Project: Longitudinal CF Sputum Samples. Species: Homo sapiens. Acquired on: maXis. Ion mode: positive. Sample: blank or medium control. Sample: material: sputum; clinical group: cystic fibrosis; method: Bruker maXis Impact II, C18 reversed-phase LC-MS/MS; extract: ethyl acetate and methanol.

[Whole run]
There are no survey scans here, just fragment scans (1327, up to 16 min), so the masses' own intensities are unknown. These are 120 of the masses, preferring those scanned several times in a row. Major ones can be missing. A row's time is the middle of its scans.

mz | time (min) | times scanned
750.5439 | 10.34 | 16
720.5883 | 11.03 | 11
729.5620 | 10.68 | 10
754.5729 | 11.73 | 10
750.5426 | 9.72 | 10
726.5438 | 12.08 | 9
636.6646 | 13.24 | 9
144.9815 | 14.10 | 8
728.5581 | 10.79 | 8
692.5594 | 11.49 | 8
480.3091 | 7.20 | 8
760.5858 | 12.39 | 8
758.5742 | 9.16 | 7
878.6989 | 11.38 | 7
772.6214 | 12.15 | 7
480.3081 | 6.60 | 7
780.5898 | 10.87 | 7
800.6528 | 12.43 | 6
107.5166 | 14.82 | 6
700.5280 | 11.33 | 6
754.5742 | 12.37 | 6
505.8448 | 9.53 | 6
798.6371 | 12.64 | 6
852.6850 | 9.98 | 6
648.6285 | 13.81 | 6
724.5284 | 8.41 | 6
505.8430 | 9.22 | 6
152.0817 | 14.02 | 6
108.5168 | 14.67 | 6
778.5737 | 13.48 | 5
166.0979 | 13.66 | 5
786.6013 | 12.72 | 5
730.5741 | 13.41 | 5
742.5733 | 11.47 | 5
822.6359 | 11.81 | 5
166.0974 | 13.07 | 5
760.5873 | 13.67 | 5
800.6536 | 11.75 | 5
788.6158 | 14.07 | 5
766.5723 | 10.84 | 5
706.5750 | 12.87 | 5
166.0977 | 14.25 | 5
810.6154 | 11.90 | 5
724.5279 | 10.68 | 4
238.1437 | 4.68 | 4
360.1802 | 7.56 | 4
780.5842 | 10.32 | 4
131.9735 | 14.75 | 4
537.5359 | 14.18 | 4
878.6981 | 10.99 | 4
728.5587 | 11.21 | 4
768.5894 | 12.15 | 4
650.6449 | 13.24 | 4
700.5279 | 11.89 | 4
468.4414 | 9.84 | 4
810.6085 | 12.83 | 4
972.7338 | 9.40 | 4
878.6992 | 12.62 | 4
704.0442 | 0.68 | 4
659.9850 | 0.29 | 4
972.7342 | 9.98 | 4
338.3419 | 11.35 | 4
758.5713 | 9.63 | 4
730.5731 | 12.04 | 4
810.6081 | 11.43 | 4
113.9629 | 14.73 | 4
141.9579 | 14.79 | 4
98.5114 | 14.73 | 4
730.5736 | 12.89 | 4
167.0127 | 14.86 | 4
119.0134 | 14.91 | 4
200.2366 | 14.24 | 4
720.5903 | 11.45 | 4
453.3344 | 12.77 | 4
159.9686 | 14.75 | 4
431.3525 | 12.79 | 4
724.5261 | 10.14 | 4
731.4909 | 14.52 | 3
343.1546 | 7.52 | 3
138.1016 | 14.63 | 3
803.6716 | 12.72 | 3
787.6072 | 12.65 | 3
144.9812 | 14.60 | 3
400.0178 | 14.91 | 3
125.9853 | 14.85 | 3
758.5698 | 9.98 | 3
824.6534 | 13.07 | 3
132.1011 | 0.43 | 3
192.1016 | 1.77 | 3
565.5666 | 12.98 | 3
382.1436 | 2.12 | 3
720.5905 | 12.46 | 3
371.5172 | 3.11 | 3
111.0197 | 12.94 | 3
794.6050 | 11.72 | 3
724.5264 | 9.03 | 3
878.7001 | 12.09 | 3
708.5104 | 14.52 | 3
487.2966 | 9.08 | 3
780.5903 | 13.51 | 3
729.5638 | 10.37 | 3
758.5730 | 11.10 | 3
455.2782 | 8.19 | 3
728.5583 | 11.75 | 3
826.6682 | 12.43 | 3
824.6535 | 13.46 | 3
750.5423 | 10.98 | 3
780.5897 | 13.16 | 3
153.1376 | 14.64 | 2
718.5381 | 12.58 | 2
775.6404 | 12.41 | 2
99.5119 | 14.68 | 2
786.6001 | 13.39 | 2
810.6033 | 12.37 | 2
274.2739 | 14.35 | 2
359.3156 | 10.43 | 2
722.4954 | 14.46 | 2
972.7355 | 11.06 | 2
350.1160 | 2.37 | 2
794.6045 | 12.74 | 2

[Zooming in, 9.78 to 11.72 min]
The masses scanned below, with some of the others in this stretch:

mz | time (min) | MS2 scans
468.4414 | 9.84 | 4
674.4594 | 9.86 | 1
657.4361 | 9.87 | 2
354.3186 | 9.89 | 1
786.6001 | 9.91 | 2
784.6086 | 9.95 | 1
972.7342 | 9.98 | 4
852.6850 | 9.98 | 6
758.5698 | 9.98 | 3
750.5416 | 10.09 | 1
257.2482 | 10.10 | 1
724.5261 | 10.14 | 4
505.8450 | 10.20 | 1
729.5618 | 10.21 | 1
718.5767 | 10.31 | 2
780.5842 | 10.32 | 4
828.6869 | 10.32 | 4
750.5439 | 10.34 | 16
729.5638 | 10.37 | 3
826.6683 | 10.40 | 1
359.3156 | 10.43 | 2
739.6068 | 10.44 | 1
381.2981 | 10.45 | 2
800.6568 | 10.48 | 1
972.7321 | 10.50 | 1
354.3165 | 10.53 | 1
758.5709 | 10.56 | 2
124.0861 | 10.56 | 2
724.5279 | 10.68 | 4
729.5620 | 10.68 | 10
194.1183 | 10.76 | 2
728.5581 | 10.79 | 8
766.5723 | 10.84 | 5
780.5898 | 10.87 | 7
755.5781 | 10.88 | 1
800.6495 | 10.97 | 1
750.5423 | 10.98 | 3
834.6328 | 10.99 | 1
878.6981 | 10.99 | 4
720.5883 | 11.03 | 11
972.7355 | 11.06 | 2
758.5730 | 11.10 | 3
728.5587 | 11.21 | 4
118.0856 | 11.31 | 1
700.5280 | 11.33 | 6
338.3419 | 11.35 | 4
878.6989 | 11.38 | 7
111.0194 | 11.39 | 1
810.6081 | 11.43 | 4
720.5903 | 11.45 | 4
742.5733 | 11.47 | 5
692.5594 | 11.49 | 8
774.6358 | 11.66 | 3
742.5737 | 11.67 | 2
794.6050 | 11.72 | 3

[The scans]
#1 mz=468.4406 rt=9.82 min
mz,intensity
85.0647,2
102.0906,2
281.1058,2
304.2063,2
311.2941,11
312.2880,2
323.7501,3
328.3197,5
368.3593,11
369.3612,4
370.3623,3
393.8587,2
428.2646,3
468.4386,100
Best ion formula, uncertain: C29H58NO3+.

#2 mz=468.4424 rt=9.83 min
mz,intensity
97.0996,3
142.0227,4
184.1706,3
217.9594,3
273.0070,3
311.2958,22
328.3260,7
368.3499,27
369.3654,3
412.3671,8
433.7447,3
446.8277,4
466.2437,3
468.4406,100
Best ion formula, uncertain: C29H58NO3+. (p = 0.58).
Possible structures for C29H57NO3 [M+H]+ (probability):
  CCCCCCCCCCCCCCCCCC(=O)OCCN1C(C)(C)CC(O)CC1(C)C: 0.14
  other: 0.86
Fragment ions:
  468.4406: precursor
  368.3499: C23H46NO2+
  311.2958: C20H39O2+
  184.1706: C11H22NO+
  97.0996: C7H13+

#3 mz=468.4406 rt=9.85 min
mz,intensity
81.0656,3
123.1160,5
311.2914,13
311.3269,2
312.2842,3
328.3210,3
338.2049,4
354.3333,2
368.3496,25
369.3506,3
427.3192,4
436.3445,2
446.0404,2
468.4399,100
Best ion formula, uncertain: C29H58NO3+. (p = 0.84).
Possible structures for C29H57NO3 [M+H]+ (probability):
  CCCCCCCCCCCCCCCCCC(=O)OCCN1C(C)(C)CC(O)CC1(C)C: 0.15
  CCCCCCCCCCCCCCCCCCOC(=O)CN1C(C)(C)CC(O)CC1(C)C: 0.04
  other: 0.81
Fragment ions:
  468.4399: precursor
  368.3496: C23H46NO2+
  354.3333: C22H44NO2+
  328.3210: C20H42NO2+
  311.2914: C20H39O2+
  123.1160: C9H15+

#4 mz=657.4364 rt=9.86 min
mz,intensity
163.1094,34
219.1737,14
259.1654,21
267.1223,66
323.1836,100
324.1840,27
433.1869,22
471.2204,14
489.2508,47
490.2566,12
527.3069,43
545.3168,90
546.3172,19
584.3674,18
Tentatively CC(C)(C)c1cc(CCC(=O)OCC(CO)(CO)COC(=O)CCc2cc(C(C)(C)C)c(O)c(C(C)(C)C)c2)cc(C(C)(C)C)c1O (C39H60O8, [M+H]+).

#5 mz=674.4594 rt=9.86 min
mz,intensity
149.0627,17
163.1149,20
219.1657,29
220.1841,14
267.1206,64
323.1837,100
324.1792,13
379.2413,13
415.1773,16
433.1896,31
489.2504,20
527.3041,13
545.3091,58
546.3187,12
Elutes with scan 4, and together they fit one molecule, C39H60O8, as [M+H]+ there and [M+NH4]+ here. So this ion is probably C39H64NO8+.
Fragment ions:
  545.3091: C31H45O8+
  489.2504: C27H37O8+
  324.1792: C17H26NO5+
  323.1837: C18H27O5+
  267.1206: C14H19O5+

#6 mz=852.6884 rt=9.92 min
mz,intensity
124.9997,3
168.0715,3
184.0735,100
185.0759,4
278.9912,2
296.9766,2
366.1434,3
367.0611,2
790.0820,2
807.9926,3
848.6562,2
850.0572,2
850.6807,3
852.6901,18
Probably PC O-42:4, C50H94NO7P, as [M+H]+. A better scan would help confirm this. (p = 0.70)

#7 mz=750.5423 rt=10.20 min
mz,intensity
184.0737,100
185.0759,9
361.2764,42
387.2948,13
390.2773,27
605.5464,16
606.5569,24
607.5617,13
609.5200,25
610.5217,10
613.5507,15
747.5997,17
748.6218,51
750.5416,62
Best ion formula, uncertain: C43H77NO7P+. A better scan would help confirm this. (p = 0.90).
Fragment ions:
  750.5416: precursor
  606.5569: C42H72NO+
  605.5464: C39H73O4+

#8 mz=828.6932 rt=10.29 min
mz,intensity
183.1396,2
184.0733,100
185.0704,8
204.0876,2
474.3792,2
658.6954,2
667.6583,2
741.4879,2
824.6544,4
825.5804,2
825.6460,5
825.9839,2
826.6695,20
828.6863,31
Tentatively the lipid SM 42:3;O2 (C47H91N2O6P, [M+NH4]+). (p = 0.58)

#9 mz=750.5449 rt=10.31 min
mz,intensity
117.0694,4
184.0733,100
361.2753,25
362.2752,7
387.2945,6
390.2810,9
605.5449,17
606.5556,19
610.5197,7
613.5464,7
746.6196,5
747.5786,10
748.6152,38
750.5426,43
Best ion formula, uncertain: C40H81NO7PS+. (p = 0.58).
Fragment ions:
  750.5426: precursor
  606.5556: C35H77NO4P+
  117.0694: C9H9+

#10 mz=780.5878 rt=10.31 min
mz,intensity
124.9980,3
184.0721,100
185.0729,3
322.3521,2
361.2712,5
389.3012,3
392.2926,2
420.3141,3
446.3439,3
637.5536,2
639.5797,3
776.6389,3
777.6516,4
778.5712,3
The ion is C45H83NO7P+. (p = 0.97).
Fragment ions:
  361.2712: C23H37O3+

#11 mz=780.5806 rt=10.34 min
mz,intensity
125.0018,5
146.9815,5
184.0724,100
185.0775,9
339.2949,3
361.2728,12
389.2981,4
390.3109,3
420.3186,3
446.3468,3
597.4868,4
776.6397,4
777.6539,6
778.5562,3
The ion is C45H83NO7P+. (p = 0.97). Class: Glycerophospholipids.
Fragment ions:
  361.2728: C23H37O3+

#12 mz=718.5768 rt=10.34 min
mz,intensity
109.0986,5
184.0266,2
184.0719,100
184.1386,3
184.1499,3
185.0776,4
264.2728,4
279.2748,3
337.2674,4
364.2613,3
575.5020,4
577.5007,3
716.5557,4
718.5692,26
[M+H]+ of PC O-32:1, C40H80NO7P (rule-based lipid annotation).
Fragment ions:
  718.5692: precursor
  575.5020: C37H67O4+

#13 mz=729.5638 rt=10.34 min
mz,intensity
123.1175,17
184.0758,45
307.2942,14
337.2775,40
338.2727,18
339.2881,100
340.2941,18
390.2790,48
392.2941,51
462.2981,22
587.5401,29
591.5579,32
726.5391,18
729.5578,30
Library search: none. No formula scored well.

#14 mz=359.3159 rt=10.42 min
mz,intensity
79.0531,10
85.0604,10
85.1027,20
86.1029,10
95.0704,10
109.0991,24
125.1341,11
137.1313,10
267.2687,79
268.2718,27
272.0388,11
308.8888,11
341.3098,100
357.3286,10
The ion is C21H43O4+.

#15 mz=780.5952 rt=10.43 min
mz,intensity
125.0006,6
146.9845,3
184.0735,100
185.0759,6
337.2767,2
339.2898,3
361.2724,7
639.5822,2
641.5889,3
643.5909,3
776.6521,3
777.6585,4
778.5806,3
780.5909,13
Best ion formula, uncertain: C45H83NO7P+. (p = 0.89). Class: Glycerophospholipids. A better scan would help confirm this.
Fragment ions:
  780.5909: precursor
  361.2724: C23H37O3+
  125.0006: C2H6O4P+

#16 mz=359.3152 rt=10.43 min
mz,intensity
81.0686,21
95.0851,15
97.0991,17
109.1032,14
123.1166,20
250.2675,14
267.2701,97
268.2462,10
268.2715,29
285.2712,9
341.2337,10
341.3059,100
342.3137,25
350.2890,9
Tentatively the lipid MG 18:0 (C21H42O4, [M+H]+). A better scan would help confirm this. (p = 0.54).
Fragment ions:
  341.3059: C21H41O3+ (loss of H2O)
  123.1166: C9H15+
  95.0851: C7H11+
  81.0686: C6H9+

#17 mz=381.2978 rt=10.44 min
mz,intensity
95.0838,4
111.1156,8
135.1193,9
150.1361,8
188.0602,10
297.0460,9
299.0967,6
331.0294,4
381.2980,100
Appears at about the same time as scan 16, and together they fit one molecule, C21H42O4, as [M+H]+ there and [M+Na]+ here. The ion is then C21H42NaO4+.

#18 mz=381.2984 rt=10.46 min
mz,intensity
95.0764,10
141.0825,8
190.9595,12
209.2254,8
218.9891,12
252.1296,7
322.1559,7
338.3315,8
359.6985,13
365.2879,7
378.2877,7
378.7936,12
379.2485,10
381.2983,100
Elutes with scan 16, and the two masses fit one molecule, C21H42O4, as [M+H]+ there and [M+Na]+ here. That would make the ion C21H42NaO4+.

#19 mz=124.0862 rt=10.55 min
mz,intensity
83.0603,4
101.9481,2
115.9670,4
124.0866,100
Best ion formula, uncertain: C6H10N3+.

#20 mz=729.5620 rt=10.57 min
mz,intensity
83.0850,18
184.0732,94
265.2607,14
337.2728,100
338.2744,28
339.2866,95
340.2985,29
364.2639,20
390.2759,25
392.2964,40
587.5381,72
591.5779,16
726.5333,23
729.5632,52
Probably PE O-36:3, C41H78NO7P, as [M+H]+. The selected precursor is its M+1 isotope peak. (p = 0.70)

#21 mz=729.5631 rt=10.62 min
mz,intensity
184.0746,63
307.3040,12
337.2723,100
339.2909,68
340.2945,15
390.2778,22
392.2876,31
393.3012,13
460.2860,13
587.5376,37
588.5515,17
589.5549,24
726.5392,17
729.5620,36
The ion is C41H79NO7P+. The selected precursor is its M+1 isotope peak. (p = 0.91)

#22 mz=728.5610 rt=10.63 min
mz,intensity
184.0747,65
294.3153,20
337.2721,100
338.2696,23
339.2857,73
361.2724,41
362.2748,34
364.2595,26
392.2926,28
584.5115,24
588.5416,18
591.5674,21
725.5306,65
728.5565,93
Best ion formula, uncertain: C41H79NO7P+. (p = 0.75). Class: Glycerophospholipids.
Fragment ions:
  728.5565: precursor
  591.5674: C39H75O3+
  588.5416: C35H75NO3P+
  584.5115: C35H71NO3P+
  361.2724: C23H37O3+
  339.2857: C21H39O3+
  338.2696: C20H36NO3+
  337.2721: C21H37O3+
  294.3153: C20H40N+

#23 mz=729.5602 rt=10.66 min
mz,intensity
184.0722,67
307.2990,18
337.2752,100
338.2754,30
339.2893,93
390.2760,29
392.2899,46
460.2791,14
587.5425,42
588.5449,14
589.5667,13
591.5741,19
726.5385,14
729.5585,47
Best ion formula, uncertain: C41H79NO7P+. The selected precursor is its M+1 isotope peak. (p = 0.82)

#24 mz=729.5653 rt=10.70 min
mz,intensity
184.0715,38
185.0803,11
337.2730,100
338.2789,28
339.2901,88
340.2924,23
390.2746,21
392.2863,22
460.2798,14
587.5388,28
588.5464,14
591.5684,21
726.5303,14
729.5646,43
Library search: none. No formula scored well. Precursor loses C2H8NO4P to 588.5464.

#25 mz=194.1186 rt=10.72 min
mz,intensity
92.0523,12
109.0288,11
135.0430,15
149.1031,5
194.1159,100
Best ion formula, uncertain: C11H16NO2+. A better scan would help confirm this. (p = 0.69).
Fragment ions:
  194.1159: precursor
  135.0430: C8H7O2+ (loss of C3H9N)
  109.0288: C6H5O2+ (loss of C5H11N)

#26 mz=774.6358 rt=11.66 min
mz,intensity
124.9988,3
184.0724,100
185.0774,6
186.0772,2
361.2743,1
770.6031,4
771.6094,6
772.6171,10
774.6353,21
Level 3: PC O-36:1 | C44H88NO7P | [M+H]+.

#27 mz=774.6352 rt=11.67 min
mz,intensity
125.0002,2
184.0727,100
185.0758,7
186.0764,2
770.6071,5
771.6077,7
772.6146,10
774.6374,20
ether phosphatidylcholine; PC O-36:1; C44H88NO7P; [M+H]+.

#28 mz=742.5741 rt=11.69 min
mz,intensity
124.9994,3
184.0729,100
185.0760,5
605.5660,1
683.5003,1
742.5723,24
ether phosphatidylcholine; PC O-34:3; C42H80NO7P; [M+H]+.

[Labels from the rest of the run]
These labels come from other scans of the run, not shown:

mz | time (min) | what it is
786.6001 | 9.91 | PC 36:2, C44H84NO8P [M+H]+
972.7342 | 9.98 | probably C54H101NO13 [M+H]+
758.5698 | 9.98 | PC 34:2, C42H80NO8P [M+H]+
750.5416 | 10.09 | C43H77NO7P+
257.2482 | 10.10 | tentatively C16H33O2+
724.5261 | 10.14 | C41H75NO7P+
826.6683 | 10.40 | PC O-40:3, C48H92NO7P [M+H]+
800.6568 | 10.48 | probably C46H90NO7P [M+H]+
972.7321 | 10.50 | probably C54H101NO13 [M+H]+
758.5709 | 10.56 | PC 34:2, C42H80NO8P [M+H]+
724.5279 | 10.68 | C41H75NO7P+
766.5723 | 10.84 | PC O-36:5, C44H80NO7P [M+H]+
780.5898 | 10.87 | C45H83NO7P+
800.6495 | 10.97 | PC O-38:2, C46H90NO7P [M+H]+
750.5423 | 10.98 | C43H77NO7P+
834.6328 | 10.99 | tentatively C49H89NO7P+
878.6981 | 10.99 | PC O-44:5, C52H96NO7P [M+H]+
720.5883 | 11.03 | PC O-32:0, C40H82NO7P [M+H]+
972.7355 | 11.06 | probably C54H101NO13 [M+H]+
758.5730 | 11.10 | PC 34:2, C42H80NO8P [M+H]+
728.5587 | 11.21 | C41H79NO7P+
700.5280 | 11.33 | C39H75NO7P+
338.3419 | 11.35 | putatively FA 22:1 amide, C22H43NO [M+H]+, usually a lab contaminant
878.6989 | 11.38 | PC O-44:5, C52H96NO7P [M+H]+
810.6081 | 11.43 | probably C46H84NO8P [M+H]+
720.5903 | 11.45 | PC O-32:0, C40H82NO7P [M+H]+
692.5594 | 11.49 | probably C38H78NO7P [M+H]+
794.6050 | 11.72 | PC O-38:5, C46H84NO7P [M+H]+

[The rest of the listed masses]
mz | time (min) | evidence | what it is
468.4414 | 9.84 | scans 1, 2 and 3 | tentatively C29H58NO3+
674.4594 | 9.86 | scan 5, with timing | probably [M+NH4]+ of the molecule that gives 657.4361 (C39H60O8), usually a lab contaminant
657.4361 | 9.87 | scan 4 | tentatively CC(C)(C)c1cc(CCC(=O)OCC(CO)(CO)COC(=O)CCc2cc(C(C)(C)C)c(O)c(C(C)(C)C)c2)cc(C(C)(C)C)c1O, C39H60O8 [M+H]+, usually a lab contaminant
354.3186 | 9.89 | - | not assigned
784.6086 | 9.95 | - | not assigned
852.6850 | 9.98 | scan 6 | likely PC O-42:4, C50H94NO7P [M+H]+
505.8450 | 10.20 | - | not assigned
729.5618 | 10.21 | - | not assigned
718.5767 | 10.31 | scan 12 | PC O-32:1, C40H80NO7P [M+H]+
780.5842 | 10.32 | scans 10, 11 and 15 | C45H83NO7P+
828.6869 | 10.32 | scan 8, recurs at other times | tentatively SM 42:3;O2, C47H91N2O6P [M+NH4]+ (perhaps background, or a peak's tail)
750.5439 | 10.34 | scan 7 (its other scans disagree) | tentatively C43H77NO7P+
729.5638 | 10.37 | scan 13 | not assigned
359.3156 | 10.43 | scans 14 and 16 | tentatively MG 18:0, C21H42O4 [M+H]+
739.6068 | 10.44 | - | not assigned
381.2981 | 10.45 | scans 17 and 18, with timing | probably [M+Na]+ of the molecule that gives 359.3156 (tentatively MG 18:0)
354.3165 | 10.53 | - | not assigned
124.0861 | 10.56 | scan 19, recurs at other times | tentatively C6H10N3+ (perhaps background, or a peak's tail)
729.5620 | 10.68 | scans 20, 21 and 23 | perhaps an isotope peak of C41H79NO7P+
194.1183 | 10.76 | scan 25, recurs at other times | tentatively C11H16NO2+ (perhaps background, or a peak's tail)
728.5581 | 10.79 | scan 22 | tentatively C41H79NO7P+
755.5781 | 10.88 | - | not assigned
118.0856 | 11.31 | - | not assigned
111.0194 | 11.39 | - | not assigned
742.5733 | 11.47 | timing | probably [M+Na]+ of the molecule that gives 720.5903 (PC O-32:0)
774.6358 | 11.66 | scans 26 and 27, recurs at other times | PC O-36:1, C44H88NO7P [M+H]+ (perhaps background, or a peak's tail)
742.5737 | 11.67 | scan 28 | PC O-34:3, C42H80NO7P [M+H]+

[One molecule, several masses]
- At 9.87 min, 2 masses probably come from one molecule, tentatively CC(C)(C)c1cc(CCC(=O)OCC(CO)(CO)COC(=O)CCc2cc(C(C)(C)C)c(O)c(C(C)(C)C)c2)cc(C(C)(C)C)c1O (C39H60O8), usually a lab contaminant: 657.4361 [M+H]+ and 674.4594 [M+NH4]+.
- At 10.43 min, 2 masses probably come from one molecule, tentatively MG 18:0 (C21H42O4): 359.3156 [M+H]+ and 381.2981 [M+Na]+.
- At 11.45 min, 2 masses probably come from one molecule, PC O-32:0 (C40H82NO7P): 720.5903 [M+H]+ and 742.5733 [M+Na]+.